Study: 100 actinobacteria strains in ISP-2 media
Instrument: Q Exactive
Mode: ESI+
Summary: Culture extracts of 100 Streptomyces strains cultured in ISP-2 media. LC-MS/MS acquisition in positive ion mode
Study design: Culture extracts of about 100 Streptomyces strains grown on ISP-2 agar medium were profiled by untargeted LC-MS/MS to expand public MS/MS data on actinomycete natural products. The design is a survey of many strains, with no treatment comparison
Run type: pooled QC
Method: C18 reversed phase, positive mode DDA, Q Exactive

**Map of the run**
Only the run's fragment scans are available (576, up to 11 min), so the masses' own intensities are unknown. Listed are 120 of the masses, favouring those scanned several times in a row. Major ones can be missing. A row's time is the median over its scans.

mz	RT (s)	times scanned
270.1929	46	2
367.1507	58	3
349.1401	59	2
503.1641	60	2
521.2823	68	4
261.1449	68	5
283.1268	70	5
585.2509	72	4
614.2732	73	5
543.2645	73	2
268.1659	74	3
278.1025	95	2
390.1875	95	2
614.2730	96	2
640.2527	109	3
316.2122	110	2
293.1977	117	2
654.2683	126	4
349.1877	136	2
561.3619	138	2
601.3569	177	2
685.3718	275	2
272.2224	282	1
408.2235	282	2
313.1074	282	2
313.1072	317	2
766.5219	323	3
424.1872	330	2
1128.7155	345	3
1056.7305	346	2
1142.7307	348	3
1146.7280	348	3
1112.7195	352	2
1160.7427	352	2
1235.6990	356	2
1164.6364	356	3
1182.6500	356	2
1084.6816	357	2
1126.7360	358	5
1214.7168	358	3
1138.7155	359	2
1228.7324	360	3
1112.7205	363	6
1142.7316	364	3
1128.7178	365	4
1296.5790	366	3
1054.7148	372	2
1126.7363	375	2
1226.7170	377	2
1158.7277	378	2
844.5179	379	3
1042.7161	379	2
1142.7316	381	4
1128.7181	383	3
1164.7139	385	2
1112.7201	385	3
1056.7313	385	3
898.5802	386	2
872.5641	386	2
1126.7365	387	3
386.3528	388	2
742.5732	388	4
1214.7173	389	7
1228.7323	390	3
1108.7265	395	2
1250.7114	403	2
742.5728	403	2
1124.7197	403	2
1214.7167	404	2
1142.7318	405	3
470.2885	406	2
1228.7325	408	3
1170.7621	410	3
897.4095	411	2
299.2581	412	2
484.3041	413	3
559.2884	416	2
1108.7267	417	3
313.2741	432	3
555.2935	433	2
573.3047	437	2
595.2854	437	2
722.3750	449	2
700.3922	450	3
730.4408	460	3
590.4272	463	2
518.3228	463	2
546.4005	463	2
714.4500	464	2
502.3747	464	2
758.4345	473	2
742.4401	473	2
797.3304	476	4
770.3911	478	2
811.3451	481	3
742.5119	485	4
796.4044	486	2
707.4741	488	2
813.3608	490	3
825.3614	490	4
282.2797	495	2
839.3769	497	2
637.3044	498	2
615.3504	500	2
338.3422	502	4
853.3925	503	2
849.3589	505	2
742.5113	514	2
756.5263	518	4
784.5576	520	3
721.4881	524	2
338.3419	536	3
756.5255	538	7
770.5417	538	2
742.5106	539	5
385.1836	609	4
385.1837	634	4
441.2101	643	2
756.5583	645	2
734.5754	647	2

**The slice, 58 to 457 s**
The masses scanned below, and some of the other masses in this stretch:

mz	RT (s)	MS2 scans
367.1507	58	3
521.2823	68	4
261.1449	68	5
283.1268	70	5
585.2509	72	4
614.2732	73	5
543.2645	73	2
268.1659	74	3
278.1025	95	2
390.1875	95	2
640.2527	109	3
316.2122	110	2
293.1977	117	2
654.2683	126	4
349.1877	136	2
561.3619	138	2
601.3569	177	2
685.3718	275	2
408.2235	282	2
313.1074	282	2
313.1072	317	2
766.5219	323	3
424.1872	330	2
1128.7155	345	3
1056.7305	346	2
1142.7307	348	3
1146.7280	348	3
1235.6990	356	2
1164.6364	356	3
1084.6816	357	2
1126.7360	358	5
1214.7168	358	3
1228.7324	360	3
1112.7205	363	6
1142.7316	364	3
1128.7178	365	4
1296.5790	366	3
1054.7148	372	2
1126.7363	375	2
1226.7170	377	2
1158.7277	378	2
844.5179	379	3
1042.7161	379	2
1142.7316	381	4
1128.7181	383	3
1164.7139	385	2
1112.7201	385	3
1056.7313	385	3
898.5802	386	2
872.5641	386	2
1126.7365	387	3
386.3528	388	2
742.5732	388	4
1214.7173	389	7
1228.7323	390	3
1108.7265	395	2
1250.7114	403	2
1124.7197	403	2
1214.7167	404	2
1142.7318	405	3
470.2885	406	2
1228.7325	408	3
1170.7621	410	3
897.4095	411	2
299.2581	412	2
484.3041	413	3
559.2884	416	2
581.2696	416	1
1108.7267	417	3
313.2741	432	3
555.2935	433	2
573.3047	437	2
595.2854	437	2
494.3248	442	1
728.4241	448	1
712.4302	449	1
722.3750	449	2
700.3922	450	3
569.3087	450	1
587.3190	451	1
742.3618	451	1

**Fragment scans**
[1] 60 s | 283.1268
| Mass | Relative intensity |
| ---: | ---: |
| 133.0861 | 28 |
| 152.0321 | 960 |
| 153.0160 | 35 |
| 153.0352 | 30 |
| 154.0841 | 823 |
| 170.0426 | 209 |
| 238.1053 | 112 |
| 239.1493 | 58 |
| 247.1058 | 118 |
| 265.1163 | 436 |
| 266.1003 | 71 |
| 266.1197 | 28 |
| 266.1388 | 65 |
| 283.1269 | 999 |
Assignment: Tentatively gamma-Glutamylleucine, CC(C)CC(NC(=O)CCC(N)C(=O)O)C(=O)O or a related isomer (C11H20N2O5, [M+Na]+). (p = 0.54). Class: Carboxylic acids and derivatives.
Chance of each structure for C11H20N2O5 [M+Na]+: gamma-Glutamylleucine, CC(C)CC(NC(=O)CCC(N)C(=O)O)C(=O)O (0.15) | gamma-Glu-Ile, CCC(C)C(NC(=O)CCC(N)C(=O)O)C(=O)O (0.05) | not listed (0.80)
Peak formulas, by exact mass: m/z 283.1269 C11H20N2NaO5+ (precursor) | m/z 266.1003 C11H17NNaO5+ (loss of NH3) | m/z 265.1163 C11H18N2NaO4+ (loss of H2O) | m/z 238.1053 C10H17NNaO4+ (loss of CH3NO) | m/z 170.0426 C5H9NNaO4+ (loss of C6H11NO) | m/z 154.0841 C6H13NNaO2+ (loss of C5H7NO3) | m/z 152.0321 C5H7NNaO3+ (loss of C6H13NO2)

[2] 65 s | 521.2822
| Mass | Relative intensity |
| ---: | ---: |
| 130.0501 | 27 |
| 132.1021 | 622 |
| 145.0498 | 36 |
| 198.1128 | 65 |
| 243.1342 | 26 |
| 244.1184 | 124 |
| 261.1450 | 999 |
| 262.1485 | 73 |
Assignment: Elutes with scan 1, and together they fit one molecule, C11H20N2O5, as [M+Na]+ there and [2M+H]+ here. So this ion is probably C22H41N4O10+.
Peak formulas, by exact mass: m/z 261.1450 C11H21N2O5+ | m/z 244.1184 C11H18NO5+ | m/z 198.1128 C10H16NO3+ | m/z 132.1021 C6H14NO2+

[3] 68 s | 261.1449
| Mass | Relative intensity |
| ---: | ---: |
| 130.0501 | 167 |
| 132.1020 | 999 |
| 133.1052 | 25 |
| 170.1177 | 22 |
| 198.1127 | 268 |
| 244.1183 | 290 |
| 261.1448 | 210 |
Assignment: Elutes with scan 1, and together they fit one molecule, C11H20N2O5, as [M+Na]+ there and [M+H]+ here. That would make the ion C11H21N2O5+.
Peak formulas, by exact mass: m/z 261.1448 C11H21N2O5+ (precursor) | m/z 244.1183 C11H18NO5+ (loss of NH3) | m/z 198.1127 C10H16NO3+ (loss of CH5NO2) | m/z 132.1020 C6H14NO2+ (loss of C5H7NO3) | m/z 130.0501 C5H8NO3+ (loss of C6H13NO2)

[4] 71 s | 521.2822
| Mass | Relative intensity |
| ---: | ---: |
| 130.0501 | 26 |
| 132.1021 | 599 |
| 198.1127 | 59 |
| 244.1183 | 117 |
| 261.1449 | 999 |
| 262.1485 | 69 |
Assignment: Comes out with scan 1, and together they fit one molecule, C11H20N2O5, as [M+Na]+ there and [2M+H]+ here. So this ion is probably C22H41N4O10+.
Peak formulas, by exact mass: m/z 261.1449 C11H21N2O5+ | m/z 244.1183 C11H18NO5+ | m/z 198.1127 C10H16NO3+ | m/z 132.1021 C6H14NO2+

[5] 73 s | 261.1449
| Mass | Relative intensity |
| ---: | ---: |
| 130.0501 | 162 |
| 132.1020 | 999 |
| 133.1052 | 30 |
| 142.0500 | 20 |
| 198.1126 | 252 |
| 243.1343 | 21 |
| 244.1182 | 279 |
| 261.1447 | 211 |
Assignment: This mass peaks at the same time as that of scan 1, and the two masses fit one molecule, C11H20N2O5, as [M+Na]+ there and [M+H]+ here. That would make the ion C11H21N2O5+.
Peak formulas, by exact mass: m/z 261.1447 C11H21N2O5+ (precursor) | m/z 244.1182 C11H18NO5+ (loss of NH3) | m/z 198.1126 C10H16NO3+ (loss of CH5NO2) | m/z 132.1020 C6H14NO2+ (loss of C5H7NO3) | m/z 130.0501 C5H8NO3+ (loss of C6H13NO2)

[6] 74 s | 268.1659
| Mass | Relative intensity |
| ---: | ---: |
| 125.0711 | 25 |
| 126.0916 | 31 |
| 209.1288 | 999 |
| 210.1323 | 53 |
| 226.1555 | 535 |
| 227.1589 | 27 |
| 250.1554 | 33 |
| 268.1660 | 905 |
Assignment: Likely formula C13H21N3O3 ([M+H]+, ion C13H22N3O3+). (p = 0.95). Class: Carboxylic acids and derivatives.
Chance of each structure for C13H21N3O3 [M+H]+: CC(=O)NCCCCC1NC(=O)C2CCCN2C1=O (in silico) (0.21) | not listed (0.79)
Peak formulas, by exact mass: m/z 268.1660 C13H22N3O3+ (precursor) | m/z 226.1555 C11H20N3O2+ (loss of C2H2O) | m/z 209.1288 C11H17N2O2+ (loss of C2H5NO)

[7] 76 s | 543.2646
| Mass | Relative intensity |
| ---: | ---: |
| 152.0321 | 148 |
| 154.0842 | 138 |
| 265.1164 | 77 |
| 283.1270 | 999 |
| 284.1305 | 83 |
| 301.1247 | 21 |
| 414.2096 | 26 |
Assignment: This mass peaks at the same time as that of scan 1, and the two masses fit one molecule, C11H20N2O5, as [M+Na]+ there and [2M+Na]+ here. The ion is then C22H40N4NaO10+.
Peak formulas, by exact mass: m/z 283.1270 C11H20N2NaO5+ | m/z 265.1164 C11H18N2NaO4+ | m/z 154.0842 C6H13NNaO2+ | m/z 152.0321 C5H7NNaO3+

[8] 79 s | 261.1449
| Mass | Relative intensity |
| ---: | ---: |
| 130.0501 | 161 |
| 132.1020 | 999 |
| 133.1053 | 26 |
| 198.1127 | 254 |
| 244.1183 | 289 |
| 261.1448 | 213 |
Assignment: This mass peaks at the same time as that of scan 1, and together they fit one molecule, C11H20N2O5, as [M+Na]+ there and [M+H]+ here. The ion is then C11H21N2O5+.
Peak formulas, by exact mass: m/z 261.1448 C11H21N2O5+ (precursor) | m/z 244.1183 C11H18NO5+ (loss of NH3) | m/z 198.1127 C10H16NO3+ (loss of CH5NO2) | m/z 132.1020 C6H14NO2+ (loss of C5H7NO3) | m/z 130.0501 C5H8NO3+ (loss of C6H13NO2)

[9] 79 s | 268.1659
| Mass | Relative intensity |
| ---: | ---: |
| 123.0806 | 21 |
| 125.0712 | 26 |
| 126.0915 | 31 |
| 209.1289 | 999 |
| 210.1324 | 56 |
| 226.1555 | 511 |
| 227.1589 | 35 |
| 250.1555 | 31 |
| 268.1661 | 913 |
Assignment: Likely formula C13H21N3O3 ([M+H]+, ion C13H22N3O3+). (p = 0.94). Class: Carboxylic acids and derivatives.
Chance of each structure for C13H21N3O3 [M+H]+: CC(=O)NCCCCC1NC(=O)C2CCCN2C1=O (in silico) (0.21) | not listed (0.79)
Peak formulas, by exact mass: m/z 268.1661 C13H22N3O3+ (precursor) | m/z 226.1555 C11H20N3O2+ (loss of C2H2O) | m/z 209.1289 C11H17N2O2+ (loss of C2H5NO)

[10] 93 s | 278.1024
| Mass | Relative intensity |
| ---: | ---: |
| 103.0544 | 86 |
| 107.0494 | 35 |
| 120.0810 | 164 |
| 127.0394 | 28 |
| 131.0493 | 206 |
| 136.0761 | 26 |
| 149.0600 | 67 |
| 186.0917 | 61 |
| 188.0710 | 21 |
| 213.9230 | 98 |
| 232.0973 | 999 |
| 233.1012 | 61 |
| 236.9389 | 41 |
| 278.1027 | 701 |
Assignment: Likely formula C14H15NO5 ([M+H]+, ion C14H16NO5+). (p = 0.78).
Chance of each structure: O=C(O)C1CCC(=O)N1C(Cc1ccccc1)C(=O)O as [M+H]+ (in silico) (0.13) | 2-[[(1R)-1-carboxy-2-phenylethyl]amino]pentanedioic acid, O=C(O)CCC(NC(Cc1ccccc1)C(=O)O)C(=O)O as [M+H-H2O]+ (0.12) | O=C(O)C1CC(=O)N(C(Cc2ccccc2)C(=O)O)C1 as [M+H]+ (0.07) | CC(=CC(=O)O)C(=O)NC(Cc1ccccc1)C(=O)O as [M+H]+ (0.04) | not listed (0.64)
Peak formulas, by exact mass: m/z 278.1027 C14H16NO5+ (precursor) | m/z 232.0973 C13H14NO3+ (loss of CH2O2) | m/z 186.0917 C12H12NO+ (loss of C2H4O4) | m/z 149.0600 C9H9O2+ (loss of C5H7NO3) | m/z 131.0493 C9H7O+ (loss of C5H9NO4) | m/z 120.0810 C8H10N+ (loss of C6H6O5) | m/z 103.0544 C8H7+ (loss of C6H9NO5)

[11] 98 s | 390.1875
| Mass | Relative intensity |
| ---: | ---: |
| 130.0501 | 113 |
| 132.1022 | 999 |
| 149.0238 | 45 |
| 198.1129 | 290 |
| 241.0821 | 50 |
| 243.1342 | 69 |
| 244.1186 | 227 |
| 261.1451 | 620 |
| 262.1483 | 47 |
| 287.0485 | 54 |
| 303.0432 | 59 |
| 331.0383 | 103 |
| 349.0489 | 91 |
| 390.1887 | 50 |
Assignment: Likely formula C16H27N3O8 ([M+H]+, ion C16H28N3O8+). (p = 0.98). Class: Carboxylic acids and derivatives.
Peak formulas, by exact mass: m/z 390.1887 C16H28N3O8+ (precursor) | m/z 261.1451 C11H21N2O5+ (loss of C5H7NO3) | m/z 244.1186 C11H18NO5+ (loss of C5H10N2O3) | m/z 243.1342 C11H19N2O4+ (loss of C5H9NO4) | m/z 241.0821 C10H13N2O5+ (loss of C6H15NO3) | m/z 198.1129 C10H16NO3+ (loss of C6H12N2O5) | m/z 149.0238 C8H5O3+ | m/z 132.1022 C6H14NO2+ | m/z 130.0501 C5H8NO3+

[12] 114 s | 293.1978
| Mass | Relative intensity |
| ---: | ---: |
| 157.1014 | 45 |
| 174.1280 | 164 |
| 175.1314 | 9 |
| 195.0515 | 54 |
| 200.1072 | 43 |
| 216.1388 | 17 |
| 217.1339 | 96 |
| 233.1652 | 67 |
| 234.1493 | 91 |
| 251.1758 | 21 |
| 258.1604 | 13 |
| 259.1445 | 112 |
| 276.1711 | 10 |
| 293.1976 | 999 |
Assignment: Best ion formula, uncertain: C15H25N4O2+. (p = 0.70).
Peak formulas, by exact mass: m/z 293.1976 C15H25N4O2+ (precursor) | m/z 276.1711 C15H22N3O2+ (loss of NH3) | m/z 258.1604 C15H20N3O+ (loss of H2O + NH3) | m/z 251.1758 C14H23N2O2+ (loss of CH2N2) | m/z 234.1493 C14H20NO2+ (loss of CH5N3) | m/z 233.1652 C14H21N2O+ (loss of CH4N2O) | m/z 217.1339 C13H17N2O+ (loss of C2H8N2O) | m/z 216.1388 C14H18NO+ (loss of CH7N3O) | m/z 200.1072 C13H14NO+ | m/z 174.1280 C12H16N+ (loss of C3H9N3O2) | m/z 157.1014 C12H13+ (loss of C3H12N4O2)

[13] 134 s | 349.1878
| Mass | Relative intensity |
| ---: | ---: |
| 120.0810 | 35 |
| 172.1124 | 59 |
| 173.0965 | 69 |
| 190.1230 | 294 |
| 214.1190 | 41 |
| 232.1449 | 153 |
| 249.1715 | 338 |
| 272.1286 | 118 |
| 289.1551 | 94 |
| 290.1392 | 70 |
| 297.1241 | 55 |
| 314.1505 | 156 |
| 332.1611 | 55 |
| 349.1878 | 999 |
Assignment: Likely formula C17H24N4O4 ([M+H]+, ion C17H25N4O4+). (p = 0.98).
Peak formulas, by exact mass: m/z 349.1878 C17H25N4O4+ (precursor) | m/z 332.1611 C17H22N3O4+ (loss of NH3) | m/z 314.1505 C17H20N3O3+ (loss of H2O + NH3) | m/z 290.1392 C16H20NO4+ (loss of CH5N3) | m/z 289.1551 C16H21N2O3+ (loss of CH4N2O) | m/z 272.1286 C16H18NO3+ (loss of CH7N3O) | m/z 249.1715 C13H21N4O+ (loss of C4H4O3) | m/z 232.1449 C13H18N3O+ (loss of C4H7NO3) | m/z 214.1190 C9H16N3O3+ (loss of C8H9NO) | m/z 190.1230 C12H16NO+ (loss of C5H9N3O3) | m/z 173.0965 C12H13O+ (loss of C5H12N4O3) | m/z 172.1124 C12H14N+ (loss of C5H11N3O4) | m/z 120.0810 C8H10N+

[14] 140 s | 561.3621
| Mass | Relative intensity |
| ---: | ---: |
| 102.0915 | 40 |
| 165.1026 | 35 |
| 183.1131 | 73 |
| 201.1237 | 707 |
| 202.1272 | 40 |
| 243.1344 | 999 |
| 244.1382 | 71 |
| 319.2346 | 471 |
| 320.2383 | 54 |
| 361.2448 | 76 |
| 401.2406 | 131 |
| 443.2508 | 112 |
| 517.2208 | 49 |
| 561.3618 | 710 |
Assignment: Level 2: deferoxamine | C25H48N6O8 | [M+H]+ | CC(=O)N(O)CCCCCNC(=O)CCC(=O)N(O)CCCCCNC(=O)CCC(=O)N(O)CCCCCN.
Peak formulas, by exact mass: m/z 561.3618 C25H49N6O8+ (precursor) | m/z 443.2508 C20H35N4O7+ (loss of C5H14N2O) | m/z 401.2406 C18H33N4O6+ (loss of C7H16N2O2) | m/z 361.2448 C16H33N4O5+ | m/z 319.2346 C14H31N4O4+ (piece *N(O)CCCCCNC(=O)CCC(=O)N(O)CCCCCN) | m/z 243.1344 C11H19N2O4+ (piece *C(=O)CCC(=O)NCCCCCN(O)C(C)=O) | m/z 201.1237 C9H17N2O3+ | m/z 183.1131 C9H15N2O2+ | m/z 165.1026 C9H13N2O+ | m/z 102.0915 C5H12NO+

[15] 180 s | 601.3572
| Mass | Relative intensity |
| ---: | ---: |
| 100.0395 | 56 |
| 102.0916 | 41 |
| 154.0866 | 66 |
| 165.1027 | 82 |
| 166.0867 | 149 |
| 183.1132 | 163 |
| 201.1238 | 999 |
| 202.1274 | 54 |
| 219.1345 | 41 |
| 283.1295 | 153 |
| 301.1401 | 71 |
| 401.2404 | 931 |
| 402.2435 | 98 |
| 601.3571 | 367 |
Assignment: [M+H]+, C27H48N6O9, O=C1CCC(=O)N(O)CCCCCNC(=O)CCC(=O)N(O)CCCCCNC(=O)CCC(=O)N(O)CCCCCN1, deferrioxamine E [level 2].
Peak formulas, by exact mass: m/z 601.3571 C27H49N6O9+ (precursor) | m/z 401.2404 C18H33N4O6+ | m/z 219.1345 C9H19N2O4+ | m/z 201.1238 C9H17N2O3+ | m/z 183.1132 C9H15N2O2+ | m/z 166.0867 C9H12NO2+ | m/z 165.1027 C9H13N2O+ | m/z 154.0866 C8H12NO2+ | m/z 102.0916 C5H12NO+ | m/z 100.0395 C4H6NO2+

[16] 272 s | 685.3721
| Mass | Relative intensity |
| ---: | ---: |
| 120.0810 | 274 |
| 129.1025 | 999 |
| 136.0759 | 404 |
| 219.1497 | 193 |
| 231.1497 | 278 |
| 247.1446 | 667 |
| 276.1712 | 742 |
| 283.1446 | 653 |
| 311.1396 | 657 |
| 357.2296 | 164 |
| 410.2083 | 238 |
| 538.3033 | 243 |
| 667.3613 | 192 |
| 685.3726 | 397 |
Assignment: Likely formula C38H48N6O6 ([M+H]+, ion C38H49N6O6+). (p = 1.00). Class: Carboxylic acids and derivatives.
Peak formulas, by exact mass: m/z 685.3726 C38H49N6O6+ (precursor) | m/z 667.3613 C38H47N6O5+ (loss of H2O) | m/z 538.3033 C29H40N5O5+ (loss of C9H9NO) | m/z 410.2083 C23H28N3O4+ | m/z 357.2296 C20H29N4O2+ | m/z 311.1396 C18H19N2O3+ | m/z 283.1446 C17H19N2O2+ | m/z 276.1712 C15H22N3O2+ | m/z 247.1446 C14H19N2O2+ | m/z 231.1497 C14H19N2O+ | m/z 219.1497 C13H19N2O+ | m/z 136.0759 C8H10NO+ | m/z 129.1025 C6H13N2O+ | m/z 120.0810 C8H10N+

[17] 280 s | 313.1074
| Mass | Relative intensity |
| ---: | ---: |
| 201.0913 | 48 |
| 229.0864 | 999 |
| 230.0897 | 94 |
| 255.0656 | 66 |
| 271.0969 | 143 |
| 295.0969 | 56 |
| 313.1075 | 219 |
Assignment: The ion is C18H17O5+. (p = 0.99).
Peak formulas, by exact mass: m/z 313.1075 C18H17O5+ (precursor) | m/z 295.0969 C18H15O4+ (loss of H2O) | m/z 271.0969 C16H15O4+ (loss of C2H2O) | m/z 255.0656 C15H11O4+ (loss of C3H6O) | m/z 229.0864 C14H13O3+ (loss of C4H4O2) | m/z 201.0913 C13H13O2+ (loss of C5H4O3)

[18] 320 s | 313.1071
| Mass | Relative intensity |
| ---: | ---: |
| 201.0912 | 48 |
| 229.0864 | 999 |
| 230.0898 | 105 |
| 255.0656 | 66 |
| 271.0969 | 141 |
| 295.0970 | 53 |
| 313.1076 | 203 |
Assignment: Likely formula C18H16O5 ([M+H]+, ion C18H17O5+). (p = 0.89).
Chance of each structure for C18H16O5 [M+H]+: Phaeochromycin C, CCCc1cc(=O)c2c(Cc3cc(O)cc(=O)o3)cccc2o1 (0.26) | Phaeochromycin A, CCCc1cc(O)c2c(O)cccc2c1-c1cc(O)cc(=O)o1 (0.25) | 2,6-diacetyl-8,9b-dimethyldibenzofuran-1,3-dione, CC(=O)c1cc(C)cc2c1OC1=CC(=O)C(C(C)=O)C(=O)C12C (0.05) | not listed (0.44)
Peak formulas, by exact mass: m/z 313.1076 C18H17O5+ (precursor) | m/z 295.0970 C18H15O4+ (loss of H2O) | m/z 271.0969 C16H15O4+ (loss of C2H2O) | m/z 255.0656 C15H11O4+ (loss of C3H6O) | m/z 229.0864 C14H13O3+ (loss of C4H4O2) | m/z 201.0912 C13H13O2+ (loss of C5H4O3)

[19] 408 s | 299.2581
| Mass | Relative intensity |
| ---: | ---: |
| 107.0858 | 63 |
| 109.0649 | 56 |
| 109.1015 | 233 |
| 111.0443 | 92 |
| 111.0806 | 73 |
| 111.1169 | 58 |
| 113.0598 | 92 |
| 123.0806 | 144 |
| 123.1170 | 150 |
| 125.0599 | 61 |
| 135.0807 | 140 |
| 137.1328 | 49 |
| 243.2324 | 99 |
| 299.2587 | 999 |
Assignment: The ion is C18H35O3+. (p = 0.98).
Peak formulas, by exact mass: m/z 299.2587 C18H35O3+ (precursor) | m/z 243.2324 C15H31O2+ (loss of C3H4O) | m/z 137.1328 C10H17+ (loss of C8H18O3) | m/z 135.0807 C9H11O+ | m/z 125.0599 C7H9O2+ | m/z 123.1170 C9H15+ (loss of C9H20O3) | m/z 123.0806 C8H11O+ | m/z 113.0598 C6H9O2+ (loss of C12H26O) | m/z 111.1169 C8H15+ (loss of C10H20O3) | m/z 111.0806 C7H11O+ (loss of C11H24O2) | m/z 111.0443 C6H7O2+ | m/z 109.1015 C8H13+ (loss of C10H22O3) | m/z 109.0649 C7H9O+ | m/z 107.0858 C8H11+

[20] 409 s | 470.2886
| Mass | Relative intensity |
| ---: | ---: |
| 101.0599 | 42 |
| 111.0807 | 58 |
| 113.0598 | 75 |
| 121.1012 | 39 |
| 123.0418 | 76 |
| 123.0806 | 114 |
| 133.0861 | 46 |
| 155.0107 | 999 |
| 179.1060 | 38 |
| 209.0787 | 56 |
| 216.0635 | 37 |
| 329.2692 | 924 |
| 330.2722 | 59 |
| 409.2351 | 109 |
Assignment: The ion is C21H45NO8P+. (p = 1.00). Class: Glycerophospholipids.
Peak formulas, by exact mass: m/z 409.2351 C19H38O7P+ (loss of C2H7NO) | m/z 329.2692 C19H37O4+ (loss of C2H8NO4P) | m/z 155.0107 C3H8O5P+ | m/z 133.0861 C6H13O3+ | m/z 123.0806 C8H11O+ | m/z 113.0598 C6H9O2+ | m/z 111.0807 C7H11O+ | m/z 101.0599 C5H9O2+

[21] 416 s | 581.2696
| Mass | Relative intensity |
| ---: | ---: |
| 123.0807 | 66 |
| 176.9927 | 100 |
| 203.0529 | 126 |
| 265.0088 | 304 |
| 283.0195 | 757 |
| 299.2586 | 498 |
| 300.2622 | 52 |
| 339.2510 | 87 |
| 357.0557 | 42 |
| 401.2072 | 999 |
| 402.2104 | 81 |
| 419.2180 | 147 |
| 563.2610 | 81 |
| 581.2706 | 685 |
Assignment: Likely the lipid LPI 15:0 (C24H47O12P, [M+Na]+). (p = 0.74).
Peak formulas, by exact mass: m/z 581.2706 C24H47NaO12P+ (precursor) | m/z 563.2610 C24H45NaO11P+ (loss of H2O) | m/z 419.2180 C18H37NaO7P+ (loss of C6H10O5) | m/z 401.2072 C18H35NaO6P+ (loss of C6H12O6) | m/z 357.0557 C9H19NaO11P+ | m/z 339.2510 C18H36NaO4+ | m/z 299.2586 C18H35O3+ | m/z 283.0195 C6H13NaO9P+ | m/z 265.0088 C6H11NaO8P+ | m/z 203.0529 C6H12NaO6+ | m/z 176.9927 C3H7NaO5P+ | m/z 123.0807 C8H11O+

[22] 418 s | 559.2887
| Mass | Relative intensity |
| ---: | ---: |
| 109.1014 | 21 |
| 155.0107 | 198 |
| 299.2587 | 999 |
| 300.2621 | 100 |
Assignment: Comes out with scan 21, and the two masses fit one molecule, C24H47O12P, as [M+Na]+ there and [M+H]+ here. So this ion is probably C24H48O12P+.
Peak formulas, by exact mass: m/z 299.2587 C18H35O3+ | m/z 155.0107 C3H8O5P+

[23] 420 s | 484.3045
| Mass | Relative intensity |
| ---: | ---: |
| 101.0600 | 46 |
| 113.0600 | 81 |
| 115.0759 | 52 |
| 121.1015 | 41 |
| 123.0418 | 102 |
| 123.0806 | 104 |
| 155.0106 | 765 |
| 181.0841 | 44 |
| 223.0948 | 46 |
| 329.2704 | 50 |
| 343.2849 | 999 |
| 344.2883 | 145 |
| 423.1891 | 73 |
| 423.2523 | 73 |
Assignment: The ion is C22H47NO8P+. (p = 0.99). Class: Glycerophospholipids.
Peak formulas, by exact mass: m/z 423.2523 C20H40O7P+ (loss of C2H7NO) | m/z 343.2849 C20H39O4+ (loss of C2H8NO4P) | m/z 329.2704 C19H37O4+ (loss of C3H10NO4P) | m/z 155.0106 C3H8O5P+ | m/z 123.0806 C8H11O+ | m/z 121.1015 C9H13+ | m/z 115.0759 C6H11O2+ | m/z 113.0600 C6H9O2+ | m/z 101.0600 C5H9O2+

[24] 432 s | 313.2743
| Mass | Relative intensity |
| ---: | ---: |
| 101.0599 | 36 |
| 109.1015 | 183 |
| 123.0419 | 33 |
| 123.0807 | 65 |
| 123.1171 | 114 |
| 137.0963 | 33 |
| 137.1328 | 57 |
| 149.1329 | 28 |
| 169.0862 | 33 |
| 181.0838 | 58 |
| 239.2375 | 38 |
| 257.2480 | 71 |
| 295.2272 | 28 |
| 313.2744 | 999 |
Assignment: The ion is C19H37O3+. (p = 0.92).
Peak formulas, by exact mass: m/z 313.2744 C19H37O3+ (precursor) | m/z 257.2480 C16H33O2+ (loss of C3H4O) | m/z 239.2375 C16H31O+ (loss of C3H6O2) | m/z 149.1329 C11H17+ | m/z 137.1328 C10H17+ (loss of C9H20O3) | m/z 137.0963 C9H13O+ | m/z 123.1171 C9H15+ (loss of C10H22O3) | m/z 123.0807 C8H11O+ | m/z 109.1015 C8H13+ | m/z 101.0599 C5H9O2+

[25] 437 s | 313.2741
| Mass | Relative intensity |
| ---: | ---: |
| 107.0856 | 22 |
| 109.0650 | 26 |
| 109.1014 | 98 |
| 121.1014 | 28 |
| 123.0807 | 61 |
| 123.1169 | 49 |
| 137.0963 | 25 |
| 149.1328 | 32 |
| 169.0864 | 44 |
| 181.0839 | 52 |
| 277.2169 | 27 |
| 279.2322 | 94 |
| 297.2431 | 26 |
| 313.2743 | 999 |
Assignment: The ion is C19H37O3+. (p = 0.92).
Peak formulas, by exact mass: m/z 313.2743 C19H37O3+ (precursor) | m/z 297.2431 C18H33O3+ (loss of CH4) | m/z 279.2322 C18H31O2+ | m/z 149.1328 C11H17+ | m/z 137.0963 C9H13O+ | m/z 123.1169 C9H15+ (loss of C10H22O3) | m/z 123.0807 C8H11O+ | m/z 121.1014 C9H13+ | m/z 109.1014 C8H13+ | m/z 109.0650 C7H9O+ | m/z 107.0856 C8H11+

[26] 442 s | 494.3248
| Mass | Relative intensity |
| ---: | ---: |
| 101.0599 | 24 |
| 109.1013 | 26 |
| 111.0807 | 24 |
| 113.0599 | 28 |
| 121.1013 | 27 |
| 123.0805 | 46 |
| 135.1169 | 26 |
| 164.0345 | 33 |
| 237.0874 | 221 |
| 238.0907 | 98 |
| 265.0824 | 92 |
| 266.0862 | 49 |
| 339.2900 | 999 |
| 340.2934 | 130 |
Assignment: Best ion formula, uncertain: C24H49NO7P+. (p = 0.58).
Peak formulas, by exact mass: m/z 339.2900 C21H39O3+ (loss of C3H10NO4P) | m/z 123.0805 C8H11O+

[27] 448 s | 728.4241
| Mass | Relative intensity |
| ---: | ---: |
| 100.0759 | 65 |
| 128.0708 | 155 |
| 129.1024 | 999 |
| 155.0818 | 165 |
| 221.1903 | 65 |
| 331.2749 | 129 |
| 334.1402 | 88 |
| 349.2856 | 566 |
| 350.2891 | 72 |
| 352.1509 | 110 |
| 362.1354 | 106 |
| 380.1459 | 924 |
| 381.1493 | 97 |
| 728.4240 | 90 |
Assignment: Best ion formula, uncertain: C38H58N5O9+. (p = 0.59).
Peak formulas, by exact mass: m/z 728.4240 C38H58N5O9+ (precursor) | m/z 380.1459 C17H22N3O7+ | m/z 362.1354 C17H20N3O6+ | m/z 352.1509 C16H22N3O6+ | m/z 349.2856 C21H37N2O2+ | m/z 334.1402 C16H20N3O5+ | m/z 331.2749 C21H35N2O+ | m/z 221.1903 C15H25O+ | m/z 155.0818 C7H11N2O2+ | m/z 129.1024 C6H13N2O+ | m/z 128.0708 C6H10NO2+ | m/z 100.0759 C5H10NO+

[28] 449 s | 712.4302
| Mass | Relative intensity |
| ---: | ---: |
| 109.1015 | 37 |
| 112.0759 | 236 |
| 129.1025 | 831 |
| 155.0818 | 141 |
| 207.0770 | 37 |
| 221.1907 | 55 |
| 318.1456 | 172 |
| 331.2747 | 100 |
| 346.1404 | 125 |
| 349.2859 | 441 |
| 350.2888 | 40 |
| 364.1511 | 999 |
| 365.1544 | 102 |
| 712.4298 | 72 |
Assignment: By mass alone: 155.0818 C7H11N2O2+, 129.1025 C6H13N2O+, 112.0759 C6H10NO+.

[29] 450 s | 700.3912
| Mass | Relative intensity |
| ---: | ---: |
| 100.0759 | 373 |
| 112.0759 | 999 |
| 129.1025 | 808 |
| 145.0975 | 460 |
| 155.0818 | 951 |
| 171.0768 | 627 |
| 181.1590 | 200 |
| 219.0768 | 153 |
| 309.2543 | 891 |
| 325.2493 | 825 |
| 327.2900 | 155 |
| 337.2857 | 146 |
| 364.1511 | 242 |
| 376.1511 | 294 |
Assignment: Likely formula C36H53N5O9 ([M+H]+, ion C36H54N5O9+). (p = 0.77). Class: Carboxylic acids and derivatives.
Peak formulas, by exact mass: m/z 376.1511 C18H22N3O6+ | m/z 364.1511 C17H22N3O6+ | m/z 337.2857 C20H37N2O2+ | m/z 327.2900 C20H39O3+ | m/z 325.2493 C18H33N2O3+ | m/z 309.2543 C18H33N2O2+ | m/z 219.0768 C11H11N2O3+ | m/z 181.1590 C12H21O+ | m/z 171.0768 C7H11N2O3+ | m/z 155.0818 C7H11N2O2+ | m/z 145.0975 C6H13N2O2+ | m/z 129.1025 C6H13N2O+ | m/z 112.0759 C6H10NO+ | m/z 100.0759 C5H10NO+

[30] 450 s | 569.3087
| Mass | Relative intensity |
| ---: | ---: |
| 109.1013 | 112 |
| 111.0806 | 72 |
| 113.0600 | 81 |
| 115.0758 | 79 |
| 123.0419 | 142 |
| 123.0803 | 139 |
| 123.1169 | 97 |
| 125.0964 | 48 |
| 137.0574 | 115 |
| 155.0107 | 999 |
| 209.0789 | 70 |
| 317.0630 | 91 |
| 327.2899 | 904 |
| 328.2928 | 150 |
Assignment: Tentatively the lipid LPI 17:0 (C26H51O12P, [M+H-H2O]+). (p = 0.59).
Peak formulas, by exact mass: m/z 327.2899 C20H39O3+ | m/z 317.0630 C9H18O10P+ | m/z 155.0107 C3H8O5P+ | m/z 125.0964 C8H13O+ | m/z 123.1169 C9H15+ | m/z 123.0803 C8H11O+ | m/z 115.0758 C6H11O2+ | m/z 113.0600 C6H9O2+ | m/z 111.0806 C7H11O+ | m/z 109.1013 C8H13+

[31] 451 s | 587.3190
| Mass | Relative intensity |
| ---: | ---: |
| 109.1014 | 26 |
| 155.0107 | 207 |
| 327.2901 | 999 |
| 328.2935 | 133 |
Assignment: Tentatively the lipid LPI 17:0 (C26H51O12P, [M+H]+). (p = 0.60).
Peak formulas, by exact mass: m/z 327.2901 C20H39O3+ | m/z 155.0107 C3H8O5P+

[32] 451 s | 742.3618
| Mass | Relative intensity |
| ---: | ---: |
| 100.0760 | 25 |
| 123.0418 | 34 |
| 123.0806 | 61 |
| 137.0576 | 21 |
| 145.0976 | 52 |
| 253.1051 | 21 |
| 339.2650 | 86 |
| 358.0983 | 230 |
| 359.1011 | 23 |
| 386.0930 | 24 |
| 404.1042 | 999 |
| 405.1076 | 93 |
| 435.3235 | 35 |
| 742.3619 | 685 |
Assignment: By mass alone: 145.0976 C6H13N2O2+, 123.0806 C8H11O+.

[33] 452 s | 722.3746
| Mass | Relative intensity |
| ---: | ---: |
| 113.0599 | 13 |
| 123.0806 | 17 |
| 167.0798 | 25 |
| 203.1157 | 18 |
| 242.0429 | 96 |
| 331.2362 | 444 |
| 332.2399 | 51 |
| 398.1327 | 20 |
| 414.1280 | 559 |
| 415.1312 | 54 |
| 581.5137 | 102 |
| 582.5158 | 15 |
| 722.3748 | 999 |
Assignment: Elutes with scan 29, and the two masses fit one molecule, C36H53N5O9, as [M+H]+ there and [M+Na]+ here. So this ion is probably C36H53N5NaO9+.
Peak formulas, by exact mass: m/z 722.3748 C36H53N5NaO9+ (precursor) | m/z 331.2362 C18H32N2NaO2+ | m/z 242.0429 C11H9NNaO4+ | m/z 167.0798 C6H12N2NaO2+

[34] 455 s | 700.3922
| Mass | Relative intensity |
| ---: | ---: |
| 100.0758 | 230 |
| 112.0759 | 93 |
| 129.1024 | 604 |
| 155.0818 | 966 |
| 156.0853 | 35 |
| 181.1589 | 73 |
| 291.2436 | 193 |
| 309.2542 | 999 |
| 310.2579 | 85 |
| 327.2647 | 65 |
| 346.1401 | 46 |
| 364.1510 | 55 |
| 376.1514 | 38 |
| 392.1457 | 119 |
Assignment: Likely formula C36H53N5O9 ([M+H]+, ion C36H54N5O9+). (p = 0.80). Class: Carboxylic acids and derivatives.
Peak formulas, by exact mass: m/z 392.1457 C18H22N3O7+ | m/z 364.1510 C17H22N3O6+ | m/z 346.1401 C17H20N3O5+ | m/z 327.2647 C18H35N2O3+ | m/z 309.2542 C18H33N2O2+ | m/z 291.2436 C18H31N2O+ | m/z 181.1589 C12H21O+ | m/z 155.0818 C7H11N2O2+ | m/z 129.1024 C6H13N2O+ | m/z 112.0759 C6H10NO+ | m/z 100.0758 C5H10NO+

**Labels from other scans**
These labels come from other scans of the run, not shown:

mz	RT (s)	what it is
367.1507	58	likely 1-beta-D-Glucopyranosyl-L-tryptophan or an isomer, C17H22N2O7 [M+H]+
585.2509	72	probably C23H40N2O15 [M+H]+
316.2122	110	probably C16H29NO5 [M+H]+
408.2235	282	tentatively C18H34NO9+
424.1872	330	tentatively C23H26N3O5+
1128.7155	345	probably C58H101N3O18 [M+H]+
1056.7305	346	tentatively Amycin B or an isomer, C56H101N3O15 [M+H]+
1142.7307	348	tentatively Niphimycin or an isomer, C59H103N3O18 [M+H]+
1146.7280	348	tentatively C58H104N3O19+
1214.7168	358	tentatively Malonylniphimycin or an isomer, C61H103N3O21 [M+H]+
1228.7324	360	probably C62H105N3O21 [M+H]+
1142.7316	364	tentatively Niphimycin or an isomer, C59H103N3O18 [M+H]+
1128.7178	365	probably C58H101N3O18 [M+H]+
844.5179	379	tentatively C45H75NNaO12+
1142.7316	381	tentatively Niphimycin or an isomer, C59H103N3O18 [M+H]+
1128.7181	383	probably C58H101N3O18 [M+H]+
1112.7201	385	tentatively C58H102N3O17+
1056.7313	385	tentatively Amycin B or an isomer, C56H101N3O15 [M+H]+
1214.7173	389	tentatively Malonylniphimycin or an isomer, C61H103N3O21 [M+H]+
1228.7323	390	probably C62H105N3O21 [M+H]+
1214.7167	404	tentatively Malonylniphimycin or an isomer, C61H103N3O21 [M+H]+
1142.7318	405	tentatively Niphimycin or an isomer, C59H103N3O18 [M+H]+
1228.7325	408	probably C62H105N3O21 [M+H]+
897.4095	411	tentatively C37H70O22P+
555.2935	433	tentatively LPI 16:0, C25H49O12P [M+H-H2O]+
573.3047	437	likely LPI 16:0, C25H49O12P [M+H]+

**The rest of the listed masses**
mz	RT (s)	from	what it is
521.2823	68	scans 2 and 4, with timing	probably [2M+H]+ of the molecule that gives 283.1268 (tentatively gamma-Glutamylleucine or an isomer)
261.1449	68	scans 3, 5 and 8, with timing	probably [M+H]+ of the molecule that gives 283.1268 (tentatively gamma-Glutamylleucine or an isomer)
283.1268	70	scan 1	tentatively gamma-Glutamylleucine or an isomer, C11H20N2O5 [M+Na]+
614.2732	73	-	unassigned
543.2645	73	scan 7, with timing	probably [2M+Na]+ of the molecule that gives 283.1268 (tentatively gamma-Glutamylleucine or an isomer)
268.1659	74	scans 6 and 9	probably C13H21N3O3 [M+H]+
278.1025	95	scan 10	probably C14H15NO5 [M+H]+
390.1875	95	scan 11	probably C16H27N3O8 [M+H]+
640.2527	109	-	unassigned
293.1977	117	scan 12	tentatively C15H25N4O2+
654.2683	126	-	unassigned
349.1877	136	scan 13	probably C17H24N4O4 [M+H]+
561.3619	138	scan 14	putatively deferoxamine, C25H48N6O8 [M+H]+
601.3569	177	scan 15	putatively deferrioxamine E, C27H48N6O9 [M+H]+
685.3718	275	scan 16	probably C38H48N6O6 [M+H]+
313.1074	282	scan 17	C18H17O5+
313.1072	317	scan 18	probably C18H16O5 [M+H]+
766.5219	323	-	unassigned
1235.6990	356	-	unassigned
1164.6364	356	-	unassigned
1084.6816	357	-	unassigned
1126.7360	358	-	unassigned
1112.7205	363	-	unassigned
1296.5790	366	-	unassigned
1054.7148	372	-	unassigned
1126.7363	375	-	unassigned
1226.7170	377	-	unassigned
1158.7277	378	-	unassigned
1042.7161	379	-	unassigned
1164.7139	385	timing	probably [M+Na]+ of the molecule that gives 1142.7316 (tentatively Niphimycin or an isomer)
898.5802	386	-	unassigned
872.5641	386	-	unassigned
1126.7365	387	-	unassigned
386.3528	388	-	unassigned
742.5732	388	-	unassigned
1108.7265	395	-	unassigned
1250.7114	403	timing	probably [M+Na]+ of the molecule that gives 1228.7325 (C62H105N3O21)
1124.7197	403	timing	probably [M+H-H2O]+ of the molecule that gives 1142.7318 (tentatively Niphimycin or an isomer)
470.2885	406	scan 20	C21H45NO8P+
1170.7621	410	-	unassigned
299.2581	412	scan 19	C18H35O3+
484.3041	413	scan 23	C22H47NO8P+
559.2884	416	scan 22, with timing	probably [M+H]+ of the molecule that gives 581.2696 (likely LPI 15:0)
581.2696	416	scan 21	likely LPI 15:0, C24H47O12P [M+Na]+
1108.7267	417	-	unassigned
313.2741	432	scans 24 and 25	C19H37O3+
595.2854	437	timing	probably [M+Na]+ of the molecule that gives 573.3047 (likely LPI 16:0)
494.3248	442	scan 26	tentatively C24H49NO7P+
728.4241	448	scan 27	tentatively C38H58N5O9+
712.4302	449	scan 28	unassigned
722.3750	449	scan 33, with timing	probably [M+Na]+ of the molecule that gives 700.3922 (C36H53N5O9)
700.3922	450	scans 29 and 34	probably C36H53N5O9 [M+H]+
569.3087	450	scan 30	tentatively LPI 17:0, C26H51O12P [M+H-H2O]+
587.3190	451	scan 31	tentatively LPI 17:0, C26H51O12P [M+H]+
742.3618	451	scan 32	unassigned

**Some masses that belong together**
- At 70 s, 4 masses probably come from one molecule, tentatively gamma-Glutamylleucine or an isomer (C11H20N2O5): 283.1268 [M+Na]+, 261.1449 [M+H]+, 521.2823 [2M+H]+ and 543.2645 [2M+Na]+.
- At 381 s, 2 masses probably come from one molecule, tentatively Niphimycin or an isomer (C59H103N3O18): 1142.7316 [M+H]+ and 1164.7139 [M+Na]+.
- At 405 s, 2 masses probably come from one molecule, tentatively Niphimycin or an isomer (C59H103N3O18): 1142.7318 [M+H]+ and 1124.7197 [M+H-H2O]+.
- At 408 s, 2 masses probably come from one molecule, C62H105N3O21: 1228.7325 [M+H]+ and 1250.7114 [M+Na]+.
- At 416 s, 2 masses probably come from one molecule, likely LPI 15:0 (C24H47O12P): 581.2696 [M+Na]+ and 559.2884 [M+H]+.
- At 437 s, 2 masses probably come from one molecule, likely LPI 16:0 (C25H49O12P): 573.3047 [M+H]+ and 595.2854 [M+Na]+.
- At 450 s, 2 masses probably come from one molecule, C36H53N5O9: 700.3922 [M+H]+ and 722.3750 [M+Na]+.